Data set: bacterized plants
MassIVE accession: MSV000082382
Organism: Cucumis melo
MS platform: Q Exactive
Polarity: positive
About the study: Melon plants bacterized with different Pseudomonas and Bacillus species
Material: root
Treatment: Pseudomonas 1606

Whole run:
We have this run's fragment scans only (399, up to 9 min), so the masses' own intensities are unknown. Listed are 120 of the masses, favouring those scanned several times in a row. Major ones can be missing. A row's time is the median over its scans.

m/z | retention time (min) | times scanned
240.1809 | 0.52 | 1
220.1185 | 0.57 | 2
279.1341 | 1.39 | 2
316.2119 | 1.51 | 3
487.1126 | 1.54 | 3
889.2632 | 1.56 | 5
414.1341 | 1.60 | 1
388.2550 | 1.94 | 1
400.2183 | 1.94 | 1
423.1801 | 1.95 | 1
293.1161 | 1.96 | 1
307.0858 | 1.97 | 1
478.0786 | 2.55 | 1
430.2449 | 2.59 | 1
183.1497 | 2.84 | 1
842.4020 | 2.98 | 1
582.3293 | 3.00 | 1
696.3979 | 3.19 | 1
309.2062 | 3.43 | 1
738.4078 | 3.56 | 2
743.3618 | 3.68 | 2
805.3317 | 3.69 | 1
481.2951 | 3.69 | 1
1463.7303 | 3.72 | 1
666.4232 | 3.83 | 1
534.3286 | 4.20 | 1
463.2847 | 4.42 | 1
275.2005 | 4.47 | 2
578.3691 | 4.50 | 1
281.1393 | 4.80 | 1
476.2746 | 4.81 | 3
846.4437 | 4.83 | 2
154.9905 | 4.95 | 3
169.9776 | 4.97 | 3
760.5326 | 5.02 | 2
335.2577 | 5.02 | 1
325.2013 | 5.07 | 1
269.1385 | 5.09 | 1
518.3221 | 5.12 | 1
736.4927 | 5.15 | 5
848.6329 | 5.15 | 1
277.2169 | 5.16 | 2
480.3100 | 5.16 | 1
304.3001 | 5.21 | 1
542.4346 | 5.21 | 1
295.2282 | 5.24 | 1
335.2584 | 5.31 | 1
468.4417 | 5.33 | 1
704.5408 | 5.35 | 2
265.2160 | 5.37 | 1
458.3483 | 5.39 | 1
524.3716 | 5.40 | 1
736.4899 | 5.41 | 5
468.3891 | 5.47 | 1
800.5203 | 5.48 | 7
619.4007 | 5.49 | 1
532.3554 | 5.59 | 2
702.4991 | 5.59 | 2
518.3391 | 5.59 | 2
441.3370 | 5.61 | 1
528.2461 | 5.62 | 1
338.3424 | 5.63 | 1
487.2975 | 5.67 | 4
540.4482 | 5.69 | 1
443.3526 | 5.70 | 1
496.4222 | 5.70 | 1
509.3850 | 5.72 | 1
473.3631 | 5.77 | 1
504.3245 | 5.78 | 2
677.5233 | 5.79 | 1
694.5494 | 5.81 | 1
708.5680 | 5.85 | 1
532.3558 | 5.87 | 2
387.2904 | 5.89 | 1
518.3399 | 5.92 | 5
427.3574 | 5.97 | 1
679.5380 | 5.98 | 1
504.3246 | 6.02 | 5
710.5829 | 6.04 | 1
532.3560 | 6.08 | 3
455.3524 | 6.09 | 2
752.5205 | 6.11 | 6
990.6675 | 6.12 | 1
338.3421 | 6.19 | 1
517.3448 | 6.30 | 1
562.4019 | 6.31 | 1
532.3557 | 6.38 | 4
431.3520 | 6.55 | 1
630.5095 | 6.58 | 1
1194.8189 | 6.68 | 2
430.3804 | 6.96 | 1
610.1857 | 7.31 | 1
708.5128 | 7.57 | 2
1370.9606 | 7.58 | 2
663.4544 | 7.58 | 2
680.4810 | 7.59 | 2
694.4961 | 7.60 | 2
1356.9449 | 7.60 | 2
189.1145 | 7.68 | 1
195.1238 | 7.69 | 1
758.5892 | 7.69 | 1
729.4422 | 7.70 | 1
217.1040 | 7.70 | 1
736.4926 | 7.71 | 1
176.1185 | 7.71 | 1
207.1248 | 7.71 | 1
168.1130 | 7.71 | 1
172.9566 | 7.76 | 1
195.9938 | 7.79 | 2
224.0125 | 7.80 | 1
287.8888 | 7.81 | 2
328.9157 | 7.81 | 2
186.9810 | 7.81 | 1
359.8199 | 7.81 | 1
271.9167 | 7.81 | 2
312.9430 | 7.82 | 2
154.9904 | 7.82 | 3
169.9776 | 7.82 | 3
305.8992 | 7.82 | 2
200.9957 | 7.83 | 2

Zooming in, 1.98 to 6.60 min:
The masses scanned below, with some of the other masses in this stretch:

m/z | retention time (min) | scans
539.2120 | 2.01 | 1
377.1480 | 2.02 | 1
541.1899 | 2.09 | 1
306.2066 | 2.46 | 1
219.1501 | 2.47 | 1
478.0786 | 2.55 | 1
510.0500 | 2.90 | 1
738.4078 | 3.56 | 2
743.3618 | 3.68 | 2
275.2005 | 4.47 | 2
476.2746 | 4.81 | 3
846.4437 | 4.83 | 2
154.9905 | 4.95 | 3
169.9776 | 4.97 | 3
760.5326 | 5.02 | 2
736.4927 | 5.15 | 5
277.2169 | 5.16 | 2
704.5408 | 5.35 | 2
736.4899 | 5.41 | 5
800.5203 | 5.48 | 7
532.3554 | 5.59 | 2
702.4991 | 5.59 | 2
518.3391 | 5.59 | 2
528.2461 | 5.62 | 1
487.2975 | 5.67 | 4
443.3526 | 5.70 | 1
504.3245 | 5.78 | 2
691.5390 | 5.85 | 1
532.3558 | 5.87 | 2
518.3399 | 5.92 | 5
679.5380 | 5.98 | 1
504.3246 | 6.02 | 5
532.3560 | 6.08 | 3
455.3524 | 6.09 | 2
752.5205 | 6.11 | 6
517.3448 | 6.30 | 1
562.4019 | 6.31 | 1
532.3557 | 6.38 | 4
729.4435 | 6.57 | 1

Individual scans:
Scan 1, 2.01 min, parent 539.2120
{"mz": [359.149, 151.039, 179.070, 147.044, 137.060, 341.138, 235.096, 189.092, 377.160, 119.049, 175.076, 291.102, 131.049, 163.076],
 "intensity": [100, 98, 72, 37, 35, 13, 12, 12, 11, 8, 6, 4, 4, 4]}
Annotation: C26H35O12+; most likely C26H34O12 as [M+H]+. No structure assigned.
Peaks: m/z 377.160 C20H25O7+; m/z 359.149 C20H23O6+; m/z 341.138 C20H21O5+; m/z 291.102 C19H15O3+; m/z 235.096 C13H15O4+; m/z 189.092 C12H13O2+; m/z 179.070 C10H11O3+; m/z 175.076 C11H11O2+; m/z 151.039 C8H7O3+; m/z 147.044 C9H7O2+; m/z 137.060 C8H9O2+; m/z 131.049 C9H7O+; m/z 119.049 C8H7O+

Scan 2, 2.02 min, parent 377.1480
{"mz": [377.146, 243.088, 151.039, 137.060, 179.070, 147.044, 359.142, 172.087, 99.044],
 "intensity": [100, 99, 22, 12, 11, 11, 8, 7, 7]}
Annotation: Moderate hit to Riboflavin, Cc1cc2nc3c(=O)[nH]c(=O)nc-3n(CC(O)C(O)C(O)CO)c2cc1C; C17H20N4O6 as [M+H]+. The formula is firmer than the structure.
Peaks: m/z 377.146 C17H21N4O6+ (precursor); m/z 243.088 C12H11N4O2+; m/z 172.087 C10H10N3+; m/z 99.044 C5H7O2+

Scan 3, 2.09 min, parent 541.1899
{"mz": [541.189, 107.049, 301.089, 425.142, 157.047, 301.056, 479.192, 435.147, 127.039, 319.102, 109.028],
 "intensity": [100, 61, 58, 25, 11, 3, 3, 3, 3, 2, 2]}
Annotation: C23H34NaO13+; most likely C23H34O13 as [M+Na]+. No structure assigned.
Peaks: m/z 541.189 C23H34NaO13+ (precursor); m/z 435.147 C16H28NaO12+; m/z 425.142 C18H26NaO10+; m/z 301.089 C11H18NaO8+; m/z 301.056 C12H13O9+; m/z 157.047 C5H10NaO4+; m/z 127.039 C6H7O3+; m/z 107.049 C7H7O+

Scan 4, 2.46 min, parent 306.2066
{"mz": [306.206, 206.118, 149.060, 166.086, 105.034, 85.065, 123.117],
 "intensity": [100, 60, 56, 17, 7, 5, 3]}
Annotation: C18H28NO3+; most likely C18H27NO3 as [M+H]+. No structure assigned.
Possible structures for C18H27NO3 [M+H]+ (probability): CC1(C)CC(O)CC(C)(C)N1CCOC(=O)c1ccccc1 (in silico) (0.20); something else (0.80)
Peaks: m/z 306.206 C18H28NO3+ (precursor); m/z 206.118 C12H16NO2+; m/z 166.086 C9H12NO2+; m/z 149.060 C9H9O2+; m/z 123.117 C9H15+; m/z 105.034 C7H5O+; m/z 85.065 C5H9O+

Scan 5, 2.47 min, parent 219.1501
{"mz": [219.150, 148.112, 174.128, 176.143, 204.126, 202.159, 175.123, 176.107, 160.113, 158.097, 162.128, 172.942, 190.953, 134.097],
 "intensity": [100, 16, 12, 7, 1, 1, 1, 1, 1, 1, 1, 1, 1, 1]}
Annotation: C13H19N2O+; most likely C13H18N2O as [M+H]+. No structure assigned.
Peaks: m/z 219.150 C13H19N2O+ (precursor); m/z 176.143 C12H18N+; m/z 176.107 C11H14NO+; m/z 175.123 C11H15N2+; m/z 174.128 C12H16N+; m/z 162.128 C11H16N+; m/z 160.113 C11H14N+; m/z 158.097 C11H12N+; m/z 148.112 C10H14N+; m/z 134.097 C9H12N+

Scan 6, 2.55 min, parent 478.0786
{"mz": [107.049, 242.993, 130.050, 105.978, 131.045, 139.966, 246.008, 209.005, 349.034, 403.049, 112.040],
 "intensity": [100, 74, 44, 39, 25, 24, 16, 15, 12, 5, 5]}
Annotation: C17H24N3O7S3+; most likely C17H23N3O7S3 as [M+H]+. No structure assigned.
Possible structures for C17H23N3O7S3 [M+H]+ (probability): NC(CCC(=O)NC(CSSSCc1ccc(O)cc1)C(=O)NCC(=O)O)C(=O)O (in silico) (0.11); something else (0.89)
Peaks: m/z 349.034 C12H17N2O4S3+; m/z 246.008 C8H8NO6S+; m/z 139.966 CH2NO5S+; m/z 131.045 C4H7N2O3+; m/z 130.050 C5H8NO3+; m/z 112.040 C5H6NO2+; m/z 107.049 C7H7O+; m/z 105.978 C2H4NS2+

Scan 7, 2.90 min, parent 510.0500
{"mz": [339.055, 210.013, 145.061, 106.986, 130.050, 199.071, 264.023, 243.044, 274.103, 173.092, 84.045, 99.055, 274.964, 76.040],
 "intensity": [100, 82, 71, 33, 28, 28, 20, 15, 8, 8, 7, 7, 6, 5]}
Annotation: Fragments with one fitting formula: 173.092 C7H13N2O3+, 145.061 C5H9N2O3+, 130.050 C5H8NO3+, 99.055 C4H7N2O+, 84.045 C4H6NO+. No confident formula. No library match.

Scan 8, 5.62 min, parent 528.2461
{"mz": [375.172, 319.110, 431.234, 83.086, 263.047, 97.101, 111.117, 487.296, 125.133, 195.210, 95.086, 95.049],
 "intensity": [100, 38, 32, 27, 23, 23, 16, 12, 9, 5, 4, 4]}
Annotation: Fragments with one fitting formula: 125.133 C9H17+, 111.117 C8H15+, 97.101 C7H13+, 83.086 C6H11+. No confident formula. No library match.

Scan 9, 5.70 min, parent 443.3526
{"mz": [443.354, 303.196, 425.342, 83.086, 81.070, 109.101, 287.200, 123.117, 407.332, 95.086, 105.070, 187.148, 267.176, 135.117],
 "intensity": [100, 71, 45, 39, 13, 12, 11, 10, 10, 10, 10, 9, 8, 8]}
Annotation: Ion formula C29H47O3+; adduct and structure open. This scan alone may not settle the call.
Peaks: m/z 443.354 C29H47O3+ (precursor); m/z 425.342 C29H45O2+; m/z 407.332 C29H43O+; m/z 303.196 C19H27O3+; m/z 287.200 C19H27O2+; m/z 187.148 C14H19+; m/z 135.117 C10H15+; m/z 123.117 C9H15+; m/z 109.101 C8H13+; m/z 105.070 C8H9+; m/z 95.086 C7H11+; m/z 83.086 C6H11+; m/z 81.070 C6H9+

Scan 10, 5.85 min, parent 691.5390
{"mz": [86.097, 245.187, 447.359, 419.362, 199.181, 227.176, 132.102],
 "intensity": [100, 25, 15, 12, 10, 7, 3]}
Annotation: Tentative composition C39H71N4O6+.
Peaks: m/z 447.359 C27H47N2O3+; m/z 419.362 C26H47N2O2+; m/z 245.187 C12H25N2O3+; m/z 227.176 C12H23N2O2+; m/z 199.181 C11H23N2O+; m/z 86.097 C5H12N+

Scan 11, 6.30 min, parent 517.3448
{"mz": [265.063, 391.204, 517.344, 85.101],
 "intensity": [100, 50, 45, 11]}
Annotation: Tentative composition C31H50O4P+. Likely class: Organic phosphoric acids and derivatives.
Peaks: m/z 517.344 C31H50O4P+ (precursor); m/z 391.204 C22H32O4P+; m/z 265.063 C13H14O4P+; m/z 85.101 C6H13+

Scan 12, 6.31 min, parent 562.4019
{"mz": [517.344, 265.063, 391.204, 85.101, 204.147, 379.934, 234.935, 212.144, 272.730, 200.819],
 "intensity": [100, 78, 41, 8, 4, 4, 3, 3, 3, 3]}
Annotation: Mass differences fit C2H7N to 517.344. Fragments with one fitting formula: 85.101 C6H13+. No confident formula. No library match.

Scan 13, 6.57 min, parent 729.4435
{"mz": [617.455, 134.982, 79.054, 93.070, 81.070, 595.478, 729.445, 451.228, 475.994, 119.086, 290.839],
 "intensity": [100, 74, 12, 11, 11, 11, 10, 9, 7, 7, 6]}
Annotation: Tentative composition C40H67NaO8P+. This ion alone may not settle the call.

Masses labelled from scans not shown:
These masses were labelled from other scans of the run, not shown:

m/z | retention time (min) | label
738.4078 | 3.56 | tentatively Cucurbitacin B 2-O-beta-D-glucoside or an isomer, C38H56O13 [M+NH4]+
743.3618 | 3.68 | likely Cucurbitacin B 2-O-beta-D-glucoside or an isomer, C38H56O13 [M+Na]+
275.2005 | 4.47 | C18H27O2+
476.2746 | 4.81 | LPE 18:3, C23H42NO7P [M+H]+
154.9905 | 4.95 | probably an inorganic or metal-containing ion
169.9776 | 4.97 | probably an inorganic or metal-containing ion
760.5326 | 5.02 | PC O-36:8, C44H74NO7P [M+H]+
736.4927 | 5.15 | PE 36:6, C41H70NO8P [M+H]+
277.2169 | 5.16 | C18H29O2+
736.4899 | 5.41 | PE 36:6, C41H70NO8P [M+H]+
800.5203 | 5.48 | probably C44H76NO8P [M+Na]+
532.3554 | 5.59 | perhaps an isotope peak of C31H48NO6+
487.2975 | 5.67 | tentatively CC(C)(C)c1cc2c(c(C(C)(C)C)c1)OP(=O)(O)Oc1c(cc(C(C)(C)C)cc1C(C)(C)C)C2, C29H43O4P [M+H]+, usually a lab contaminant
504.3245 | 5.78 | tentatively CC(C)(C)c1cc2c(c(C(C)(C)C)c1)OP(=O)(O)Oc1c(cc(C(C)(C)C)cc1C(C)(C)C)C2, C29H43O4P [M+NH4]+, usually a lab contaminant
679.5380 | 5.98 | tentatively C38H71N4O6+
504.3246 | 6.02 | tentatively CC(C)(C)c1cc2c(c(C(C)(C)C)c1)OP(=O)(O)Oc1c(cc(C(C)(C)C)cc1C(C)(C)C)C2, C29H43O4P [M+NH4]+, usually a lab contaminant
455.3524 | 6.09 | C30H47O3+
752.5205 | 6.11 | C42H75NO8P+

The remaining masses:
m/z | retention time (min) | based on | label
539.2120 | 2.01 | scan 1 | probably C26H34O12 [M+H]+
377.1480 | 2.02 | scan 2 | tentatively Riboflavin or an isomer, C17H20N4O6 [M+H]+
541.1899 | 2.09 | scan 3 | probably C23H34O13 [M+Na]+
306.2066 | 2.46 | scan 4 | probably C18H27NO3 [M+H]+
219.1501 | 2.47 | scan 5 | probably C13H18N2O [M+H]+
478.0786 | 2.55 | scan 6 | probably C17H23N3O7S3 [M+H]+
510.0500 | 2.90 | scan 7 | unknown
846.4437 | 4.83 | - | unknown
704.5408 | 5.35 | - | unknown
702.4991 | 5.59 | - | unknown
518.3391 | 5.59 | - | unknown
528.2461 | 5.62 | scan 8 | unknown
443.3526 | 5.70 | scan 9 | probably C29H47O3+
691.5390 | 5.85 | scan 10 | tentatively C39H71N4O6+
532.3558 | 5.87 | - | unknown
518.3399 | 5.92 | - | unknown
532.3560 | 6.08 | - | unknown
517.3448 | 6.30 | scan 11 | tentatively C31H50O4P+
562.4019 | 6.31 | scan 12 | unknown
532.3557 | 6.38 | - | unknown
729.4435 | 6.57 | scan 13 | tentatively C40H67NaO8P+